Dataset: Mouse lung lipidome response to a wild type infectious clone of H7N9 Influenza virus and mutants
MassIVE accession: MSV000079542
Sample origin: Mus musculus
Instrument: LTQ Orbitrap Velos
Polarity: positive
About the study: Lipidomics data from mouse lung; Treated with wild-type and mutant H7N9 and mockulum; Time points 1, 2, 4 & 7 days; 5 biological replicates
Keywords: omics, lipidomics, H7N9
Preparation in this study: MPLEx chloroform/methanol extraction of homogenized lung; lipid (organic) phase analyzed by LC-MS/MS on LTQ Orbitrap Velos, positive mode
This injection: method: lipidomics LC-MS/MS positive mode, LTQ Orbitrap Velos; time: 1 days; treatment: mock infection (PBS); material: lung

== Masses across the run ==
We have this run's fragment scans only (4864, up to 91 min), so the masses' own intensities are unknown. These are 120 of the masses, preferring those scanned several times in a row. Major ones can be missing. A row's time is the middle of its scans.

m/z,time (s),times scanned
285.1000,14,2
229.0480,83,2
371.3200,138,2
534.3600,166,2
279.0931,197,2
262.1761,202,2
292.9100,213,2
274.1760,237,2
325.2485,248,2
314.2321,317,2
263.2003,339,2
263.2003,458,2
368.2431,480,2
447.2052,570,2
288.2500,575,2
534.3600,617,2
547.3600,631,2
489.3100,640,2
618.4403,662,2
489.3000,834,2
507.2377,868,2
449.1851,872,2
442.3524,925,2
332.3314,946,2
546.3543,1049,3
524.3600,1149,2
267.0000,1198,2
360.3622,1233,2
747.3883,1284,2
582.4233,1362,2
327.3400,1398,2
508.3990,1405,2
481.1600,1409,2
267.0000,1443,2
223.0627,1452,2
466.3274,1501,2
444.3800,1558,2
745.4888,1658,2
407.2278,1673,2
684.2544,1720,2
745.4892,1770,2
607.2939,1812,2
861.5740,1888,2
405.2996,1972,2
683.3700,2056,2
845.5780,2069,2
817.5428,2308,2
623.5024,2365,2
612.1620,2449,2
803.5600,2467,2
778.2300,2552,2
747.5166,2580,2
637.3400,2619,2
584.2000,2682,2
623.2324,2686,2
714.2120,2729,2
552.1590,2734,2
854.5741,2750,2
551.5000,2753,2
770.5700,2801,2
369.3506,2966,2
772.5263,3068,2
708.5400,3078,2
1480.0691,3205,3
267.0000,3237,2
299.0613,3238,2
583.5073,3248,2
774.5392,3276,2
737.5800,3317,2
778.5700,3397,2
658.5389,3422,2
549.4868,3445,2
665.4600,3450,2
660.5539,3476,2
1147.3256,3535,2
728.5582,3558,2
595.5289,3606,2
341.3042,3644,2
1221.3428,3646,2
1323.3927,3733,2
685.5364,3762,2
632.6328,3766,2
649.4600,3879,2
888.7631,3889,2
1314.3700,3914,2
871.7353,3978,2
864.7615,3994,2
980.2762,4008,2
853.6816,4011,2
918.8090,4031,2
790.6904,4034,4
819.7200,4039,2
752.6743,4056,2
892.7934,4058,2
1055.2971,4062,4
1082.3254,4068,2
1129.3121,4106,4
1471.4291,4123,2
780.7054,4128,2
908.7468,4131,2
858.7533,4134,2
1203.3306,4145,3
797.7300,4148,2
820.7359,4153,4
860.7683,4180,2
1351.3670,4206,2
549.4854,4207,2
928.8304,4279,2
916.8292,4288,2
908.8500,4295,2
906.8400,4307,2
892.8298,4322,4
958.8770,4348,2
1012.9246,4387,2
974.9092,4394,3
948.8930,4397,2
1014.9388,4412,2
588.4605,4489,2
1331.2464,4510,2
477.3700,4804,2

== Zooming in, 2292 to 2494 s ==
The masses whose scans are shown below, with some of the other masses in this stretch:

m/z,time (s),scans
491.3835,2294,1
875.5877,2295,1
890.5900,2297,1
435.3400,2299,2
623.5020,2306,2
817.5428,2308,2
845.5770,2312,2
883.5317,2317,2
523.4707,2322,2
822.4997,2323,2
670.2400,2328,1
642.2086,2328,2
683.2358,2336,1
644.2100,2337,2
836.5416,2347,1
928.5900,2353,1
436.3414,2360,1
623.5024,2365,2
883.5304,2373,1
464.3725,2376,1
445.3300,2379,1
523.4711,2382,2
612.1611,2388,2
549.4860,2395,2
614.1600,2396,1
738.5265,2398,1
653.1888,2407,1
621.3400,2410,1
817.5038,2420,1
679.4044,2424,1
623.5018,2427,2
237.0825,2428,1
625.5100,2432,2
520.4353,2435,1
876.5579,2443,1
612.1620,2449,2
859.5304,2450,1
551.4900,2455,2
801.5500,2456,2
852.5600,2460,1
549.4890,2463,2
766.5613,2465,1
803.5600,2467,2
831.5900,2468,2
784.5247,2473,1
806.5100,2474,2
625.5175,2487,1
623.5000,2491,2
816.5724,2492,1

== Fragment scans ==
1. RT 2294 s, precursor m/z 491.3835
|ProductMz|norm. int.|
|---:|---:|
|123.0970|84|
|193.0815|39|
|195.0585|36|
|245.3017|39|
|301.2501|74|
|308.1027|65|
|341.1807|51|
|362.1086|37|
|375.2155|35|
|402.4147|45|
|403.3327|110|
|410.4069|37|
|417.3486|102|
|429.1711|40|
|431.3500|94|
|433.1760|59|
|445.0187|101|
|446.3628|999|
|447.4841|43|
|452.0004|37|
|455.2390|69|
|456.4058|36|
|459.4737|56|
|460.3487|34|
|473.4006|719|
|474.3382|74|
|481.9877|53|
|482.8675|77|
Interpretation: Best ion formula, uncertain: C29H51N2O4+. (p = 0.53).
Fragment ions: 403.3327 C25H43N2O2+; 417.3486 C26H45N2O2+; 431.3500 C28H47O3+; 446.3628 C28H48NO3+

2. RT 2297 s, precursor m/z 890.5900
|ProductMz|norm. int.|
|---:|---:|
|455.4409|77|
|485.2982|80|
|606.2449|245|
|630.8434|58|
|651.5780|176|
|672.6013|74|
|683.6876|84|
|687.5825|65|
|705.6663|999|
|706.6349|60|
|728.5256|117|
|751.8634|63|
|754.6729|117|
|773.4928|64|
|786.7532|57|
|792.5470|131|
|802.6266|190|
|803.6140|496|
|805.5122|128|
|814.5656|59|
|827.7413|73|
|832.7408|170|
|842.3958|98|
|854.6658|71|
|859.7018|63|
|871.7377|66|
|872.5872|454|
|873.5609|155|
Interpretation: Best ion formula, uncertain: C50H85NO10P+. This scan alone may not settle the call. Much of the strong signal is not assigned to this ion.

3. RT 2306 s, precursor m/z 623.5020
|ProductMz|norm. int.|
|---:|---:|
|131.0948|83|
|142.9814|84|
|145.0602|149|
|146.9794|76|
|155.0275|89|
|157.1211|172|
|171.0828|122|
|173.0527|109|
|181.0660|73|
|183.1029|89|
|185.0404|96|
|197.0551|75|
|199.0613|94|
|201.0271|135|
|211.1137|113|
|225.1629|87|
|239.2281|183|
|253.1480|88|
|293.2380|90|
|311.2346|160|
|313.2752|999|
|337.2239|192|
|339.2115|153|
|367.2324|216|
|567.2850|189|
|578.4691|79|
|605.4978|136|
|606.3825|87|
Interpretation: The ion is C41H67O4+. This scan alone may not settle the call.

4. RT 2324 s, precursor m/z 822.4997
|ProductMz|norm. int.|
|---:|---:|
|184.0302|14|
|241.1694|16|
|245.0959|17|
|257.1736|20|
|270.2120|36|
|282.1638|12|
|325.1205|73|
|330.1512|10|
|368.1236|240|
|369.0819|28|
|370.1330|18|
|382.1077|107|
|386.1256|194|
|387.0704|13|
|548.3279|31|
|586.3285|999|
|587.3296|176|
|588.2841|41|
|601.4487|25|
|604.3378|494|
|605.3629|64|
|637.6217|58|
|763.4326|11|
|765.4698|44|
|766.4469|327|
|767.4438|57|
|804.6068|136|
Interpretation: C48H69N3NaO7+; most likely C48H69N3O7 as [M+Na]+. No structure assigned. This scan alone may not settle the call. (p = 0.83).
Fragment ions: 325.1205 C21H18NaO2+; 368.1236 C19H18N3O5+; 382.1077 C24H16NO4+; 765.4698 C47H66NaO7+
Possible structures for C48H69N3O7 [M+Na]+ (probability): CC(C)(C)c1cc(Cn2c(=O)n(Cc3cc(C(C)(C)C)c(O)c(C(C)(C)C)c3)c(=O)n(Cc3cc(C(C)(C)C)c(O)c(C(C)(C)CO)c3)c2=O)cc(C(C)(C)C)c1O (in silico): 0.05; CC(C)(C)c1cc(Cn2c(=O)n(Cc3cc(C(C)(C)C)c(O)c(C(C)(C)C)c3)c(=O)n(C(O)c3cc(C(C)(C)C)c(O)c(C(C)(C)C)c3)c2=O)cc(C(C)(C)C)c1O (in silico): 0.03; CC(C)(C)c1cc(Cn2c(=O)n(Cc3cc(C(C)(C)C)c(O)c(C(C)(C)C)c3)c(=O)n(Cc3cc(C(C)(C)C)c(O)c(C(C)(C)C)c3O)c2=O)cc(C(C)(C)C)c1O (in silico): 0.03; not listed: 0.89

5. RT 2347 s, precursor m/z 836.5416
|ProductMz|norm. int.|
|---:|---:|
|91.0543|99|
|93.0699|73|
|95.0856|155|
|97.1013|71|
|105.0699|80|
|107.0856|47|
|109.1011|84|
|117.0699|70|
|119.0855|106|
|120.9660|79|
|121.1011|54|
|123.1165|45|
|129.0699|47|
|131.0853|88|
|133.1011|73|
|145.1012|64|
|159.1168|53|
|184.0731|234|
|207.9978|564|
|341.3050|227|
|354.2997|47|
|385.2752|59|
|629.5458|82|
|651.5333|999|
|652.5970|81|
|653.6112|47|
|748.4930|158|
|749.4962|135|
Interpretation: Tentatively the lipid PS 40:6 (C46H78NO10P, [M+H]+). (p = 0.69).
Fragment ions: 91.0543 C7H7+; 93.0699 C7H9+; 95.0856 C7H11+; 97.1013 C7H13+; 105.0699 C8H9+; 107.0856 C8H11+; 109.1011 C8H13+; 117.0699 C9H9+; 119.0855 C9H11+; 121.1011 C9H13+; 123.1165 C9H15+; 129.0699 C10H9+; 131.0853 C10H11+; 133.1011 C10H13+; 145.1012 C11H13+; 159.1168 C12H15+; 184.0731 C5H15NO4P+; 341.3050 C21H41O3+; 354.2997 C21H40NO3+; 385.2752 C25H37O3+; 748.4930 C42H71NO8P+

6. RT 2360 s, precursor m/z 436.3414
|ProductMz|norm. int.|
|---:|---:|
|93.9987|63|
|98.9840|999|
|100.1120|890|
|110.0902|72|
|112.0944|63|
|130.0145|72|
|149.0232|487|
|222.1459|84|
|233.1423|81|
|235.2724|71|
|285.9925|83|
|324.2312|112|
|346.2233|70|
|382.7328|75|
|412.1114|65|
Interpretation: Best ion formula, uncertain: C26H46NO4+. Another ion of the same compound would help confirm this. (p = 0.67).
Fragment ions: 149.0232 C8H5O3+

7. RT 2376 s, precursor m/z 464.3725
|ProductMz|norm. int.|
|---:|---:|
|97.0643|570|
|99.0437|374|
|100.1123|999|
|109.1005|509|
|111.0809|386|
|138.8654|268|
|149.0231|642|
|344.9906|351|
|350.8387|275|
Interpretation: Best ion formula, uncertain: C28H50NO4+. (p = 0.87).
Fragment ions: 97.0643 C6H9O+; 99.0437 C5H7O2+; 100.1123 C6H14N+; 109.1005 C8H13+; 111.0809 C7H11O+; 149.0231 C8H5O3+

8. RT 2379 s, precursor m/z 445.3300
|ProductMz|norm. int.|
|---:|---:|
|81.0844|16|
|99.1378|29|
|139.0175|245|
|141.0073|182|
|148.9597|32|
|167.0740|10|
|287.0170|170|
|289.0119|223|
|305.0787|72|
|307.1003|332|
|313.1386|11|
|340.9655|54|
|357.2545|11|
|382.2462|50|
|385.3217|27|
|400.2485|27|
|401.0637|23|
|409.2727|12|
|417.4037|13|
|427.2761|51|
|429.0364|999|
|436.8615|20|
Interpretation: Likely siloxane background ion. This scan alone may not settle the call. (p = 0.93)

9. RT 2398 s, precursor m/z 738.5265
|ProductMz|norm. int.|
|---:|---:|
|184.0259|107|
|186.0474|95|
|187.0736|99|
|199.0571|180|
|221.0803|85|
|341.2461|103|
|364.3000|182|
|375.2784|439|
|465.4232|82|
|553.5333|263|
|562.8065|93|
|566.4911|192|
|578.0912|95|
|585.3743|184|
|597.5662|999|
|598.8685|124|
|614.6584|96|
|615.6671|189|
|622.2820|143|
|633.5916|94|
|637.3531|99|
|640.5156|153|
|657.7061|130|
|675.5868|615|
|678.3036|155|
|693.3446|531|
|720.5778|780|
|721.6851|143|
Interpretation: Best ion formula, uncertain: C38H77NO10P+.

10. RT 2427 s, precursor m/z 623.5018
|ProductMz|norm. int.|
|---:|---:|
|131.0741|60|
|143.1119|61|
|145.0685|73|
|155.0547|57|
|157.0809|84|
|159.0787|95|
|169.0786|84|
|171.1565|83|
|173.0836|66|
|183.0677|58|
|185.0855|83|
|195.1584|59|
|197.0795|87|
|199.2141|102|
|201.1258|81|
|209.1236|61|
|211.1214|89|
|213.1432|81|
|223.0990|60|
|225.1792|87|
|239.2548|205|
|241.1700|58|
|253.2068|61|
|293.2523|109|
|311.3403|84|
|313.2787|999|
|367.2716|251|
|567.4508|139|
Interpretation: The ion is C41H67O4+. This scan alone may not settle the call. Much of the strong signal is not assigned to this ion.

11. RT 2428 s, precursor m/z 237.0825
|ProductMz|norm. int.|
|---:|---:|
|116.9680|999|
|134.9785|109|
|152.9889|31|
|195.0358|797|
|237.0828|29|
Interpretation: Likely inorganic or metal-containing ion. (p = 0.93)

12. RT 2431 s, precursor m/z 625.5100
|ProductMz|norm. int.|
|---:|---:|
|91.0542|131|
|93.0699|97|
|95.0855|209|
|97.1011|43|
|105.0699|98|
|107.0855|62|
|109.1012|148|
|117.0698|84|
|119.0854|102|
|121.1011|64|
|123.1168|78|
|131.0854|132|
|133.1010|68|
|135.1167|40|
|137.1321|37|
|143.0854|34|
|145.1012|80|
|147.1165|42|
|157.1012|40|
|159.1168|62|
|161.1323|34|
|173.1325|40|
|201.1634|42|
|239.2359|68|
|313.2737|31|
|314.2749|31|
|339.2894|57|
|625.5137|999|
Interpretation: Low-mass fragments fit 173.1325 C13H17+, 161.1323 C12H17+, 159.1168 C12H15+, 157.1012 C12H13+, 147.1165 C11H15+, 145.1012 C11H13+, 143.0854 C11H11+, 137.1321 C10H17+, 135.1167 C10H15+, 133.1010 C10H13+, 131.0854 C10H11+, 123.1168 C9H15+, 121.1011 C9H13+, 119.0854 C9H11+, 117.0698 C9H9+, 109.1012 C8H13+, 107.0855 C8H11+, 105.0699 C8H9+, 97.1011 C7H13+, 95.0855 C7H11+, 93.0699 C7H9+, 91.0542 C7H7+. No formula scored well. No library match.

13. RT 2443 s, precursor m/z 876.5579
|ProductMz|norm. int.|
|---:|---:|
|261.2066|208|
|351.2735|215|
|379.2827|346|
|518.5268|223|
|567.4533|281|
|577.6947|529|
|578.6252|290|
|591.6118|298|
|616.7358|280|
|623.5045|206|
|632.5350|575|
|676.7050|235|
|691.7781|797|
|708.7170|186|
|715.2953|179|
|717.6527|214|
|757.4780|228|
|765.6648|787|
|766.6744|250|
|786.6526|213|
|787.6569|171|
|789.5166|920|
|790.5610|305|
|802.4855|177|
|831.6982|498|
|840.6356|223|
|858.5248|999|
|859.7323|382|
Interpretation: Best ion formula, uncertain: C45H83NO13P+.

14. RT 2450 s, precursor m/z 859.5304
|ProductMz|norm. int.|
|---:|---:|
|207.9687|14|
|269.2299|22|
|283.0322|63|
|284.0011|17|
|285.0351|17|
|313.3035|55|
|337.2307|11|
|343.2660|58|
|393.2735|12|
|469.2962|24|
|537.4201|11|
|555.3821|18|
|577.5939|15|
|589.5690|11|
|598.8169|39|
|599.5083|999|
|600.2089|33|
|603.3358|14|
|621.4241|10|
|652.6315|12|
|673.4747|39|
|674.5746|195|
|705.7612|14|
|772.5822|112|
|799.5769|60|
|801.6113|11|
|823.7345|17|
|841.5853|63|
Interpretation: Best ion formula, uncertain: C45H80O13P+.

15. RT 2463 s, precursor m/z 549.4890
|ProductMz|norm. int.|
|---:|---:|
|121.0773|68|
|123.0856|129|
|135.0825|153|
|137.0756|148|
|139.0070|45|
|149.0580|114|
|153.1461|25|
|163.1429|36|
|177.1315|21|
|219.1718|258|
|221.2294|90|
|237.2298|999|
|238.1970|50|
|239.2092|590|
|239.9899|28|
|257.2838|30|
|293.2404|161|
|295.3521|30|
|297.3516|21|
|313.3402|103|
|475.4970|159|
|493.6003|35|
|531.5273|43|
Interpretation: The ion is C35H65O4+. This scan alone may not settle the call.

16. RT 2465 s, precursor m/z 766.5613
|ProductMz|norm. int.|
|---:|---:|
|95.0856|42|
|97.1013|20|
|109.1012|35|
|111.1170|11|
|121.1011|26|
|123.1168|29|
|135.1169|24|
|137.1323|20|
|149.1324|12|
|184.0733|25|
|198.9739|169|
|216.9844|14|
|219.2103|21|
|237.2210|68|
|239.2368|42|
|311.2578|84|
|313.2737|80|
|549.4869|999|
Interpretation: Best ion formula, uncertain: C40H81NO10P+. (p = 0.54).
Fragment ions: 95.0856 C7H11+; 237.2210 C16H29O+; 239.2368 C16H31O+; 311.2578 C19H35O3+; 313.2737 C19H37O3+; 549.4869 C35H65O4+

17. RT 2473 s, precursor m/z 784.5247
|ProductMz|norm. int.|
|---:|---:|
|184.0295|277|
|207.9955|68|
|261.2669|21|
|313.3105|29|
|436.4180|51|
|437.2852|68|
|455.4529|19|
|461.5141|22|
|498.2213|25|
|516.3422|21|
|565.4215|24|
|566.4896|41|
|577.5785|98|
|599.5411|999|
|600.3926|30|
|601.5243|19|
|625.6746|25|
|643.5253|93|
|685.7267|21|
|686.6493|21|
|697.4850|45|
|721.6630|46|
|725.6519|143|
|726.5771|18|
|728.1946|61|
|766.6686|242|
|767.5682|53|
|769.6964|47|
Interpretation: Best ion formula, uncertain: C48H70N3O6+. Another ion of the same compound would help confirm this.

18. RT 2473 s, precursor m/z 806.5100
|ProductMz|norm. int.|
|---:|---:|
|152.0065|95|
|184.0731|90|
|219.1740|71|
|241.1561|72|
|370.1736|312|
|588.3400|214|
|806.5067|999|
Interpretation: Tentatively CC(C)Cc1cc(Cn2c(=O)n(Cc3cc(CC(C)C)c(O)c(C(C)(C)C)c3)c(=O)n(Cc3cc(CC(C)C)c(O)c(C(C)(C)C)c3)c2=O)cc(C(C)(C)C)c1O or a related isomer (C48H69N3O6, [M+Na]+). (p = 0.51).
Fragment ions: 152.0065 C3H3N3NaO3+; 219.1740 C15H23O+; 241.1561 C15H22NaO+; 370.1736 C18H25N3NaO4+; 588.3400 C33H47N3NaO5+; 806.5067 precursor

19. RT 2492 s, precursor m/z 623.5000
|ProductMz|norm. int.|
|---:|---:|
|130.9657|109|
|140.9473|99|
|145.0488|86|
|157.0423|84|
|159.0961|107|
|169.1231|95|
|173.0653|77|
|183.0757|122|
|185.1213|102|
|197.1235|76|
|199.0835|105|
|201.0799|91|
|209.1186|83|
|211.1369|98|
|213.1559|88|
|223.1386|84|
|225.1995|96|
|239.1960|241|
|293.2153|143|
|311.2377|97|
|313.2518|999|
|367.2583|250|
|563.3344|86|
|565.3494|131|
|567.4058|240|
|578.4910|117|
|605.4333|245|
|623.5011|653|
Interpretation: The ion is C41H67O4+. This scan alone may not settle the call.

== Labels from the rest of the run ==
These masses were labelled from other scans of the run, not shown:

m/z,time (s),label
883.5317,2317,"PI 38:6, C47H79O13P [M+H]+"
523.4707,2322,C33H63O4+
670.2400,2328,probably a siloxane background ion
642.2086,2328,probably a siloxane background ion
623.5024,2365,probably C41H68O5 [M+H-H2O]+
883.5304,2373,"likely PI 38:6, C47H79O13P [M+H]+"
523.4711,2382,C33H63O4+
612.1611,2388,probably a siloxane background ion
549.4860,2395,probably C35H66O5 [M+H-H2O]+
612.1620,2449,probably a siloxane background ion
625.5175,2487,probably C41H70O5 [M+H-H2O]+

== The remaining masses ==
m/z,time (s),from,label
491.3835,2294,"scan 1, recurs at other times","tentatively C29H51N2O4+ (perhaps background, or a peak's tail)"
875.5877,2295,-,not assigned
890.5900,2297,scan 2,tentatively C50H85NO10P+ (the spectrum may be mixed)
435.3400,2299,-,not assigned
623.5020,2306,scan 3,probably C41H67O4+
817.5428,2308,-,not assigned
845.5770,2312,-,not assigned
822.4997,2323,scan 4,probably C48H69N3O7 [M+Na]+
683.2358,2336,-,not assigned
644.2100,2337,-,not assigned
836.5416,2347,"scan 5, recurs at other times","tentatively PS 40:6, C46H78NO10P [M+H]+ (perhaps background, or a peak's tail)"
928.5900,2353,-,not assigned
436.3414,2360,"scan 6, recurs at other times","tentatively C26H46NO4+ (perhaps background, or a peak's tail)"
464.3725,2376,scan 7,tentatively C28H50NO4+
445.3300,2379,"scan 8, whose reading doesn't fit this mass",not assigned
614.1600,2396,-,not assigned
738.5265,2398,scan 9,tentatively C38H77NO10P+
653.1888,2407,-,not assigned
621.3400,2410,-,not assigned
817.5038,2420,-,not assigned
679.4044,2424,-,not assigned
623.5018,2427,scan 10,probably C41H67O4+ (the spectrum may be mixed)
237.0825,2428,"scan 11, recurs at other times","probably an inorganic or metal-containing ion (perhaps background, or a peak's tail)"
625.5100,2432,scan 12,not assigned
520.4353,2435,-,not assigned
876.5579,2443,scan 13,tentatively C45H83NO13P+
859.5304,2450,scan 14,tentatively C45H80O13P+
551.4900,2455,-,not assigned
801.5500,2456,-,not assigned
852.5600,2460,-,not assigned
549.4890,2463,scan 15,probably C35H65O4+
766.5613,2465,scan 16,tentatively C40H81NO10P+
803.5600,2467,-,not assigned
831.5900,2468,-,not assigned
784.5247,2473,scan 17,tentatively C48H70N3O6+
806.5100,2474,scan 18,"tentatively CC(C)Cc1cc(Cn2c(=O)n(Cc3cc(CC(C)C)c(O)c(C(C)(C)C)c3)c(=O)n(Cc3cc(CC(C)C)c(O)c(C(C)(C)C)c3)c2=O)cc(C(C)(C)C)c1O or an isomer, C48H69N3O6 [M+Na]+, usually a lab contaminant"
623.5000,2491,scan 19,probably C41H67O4+
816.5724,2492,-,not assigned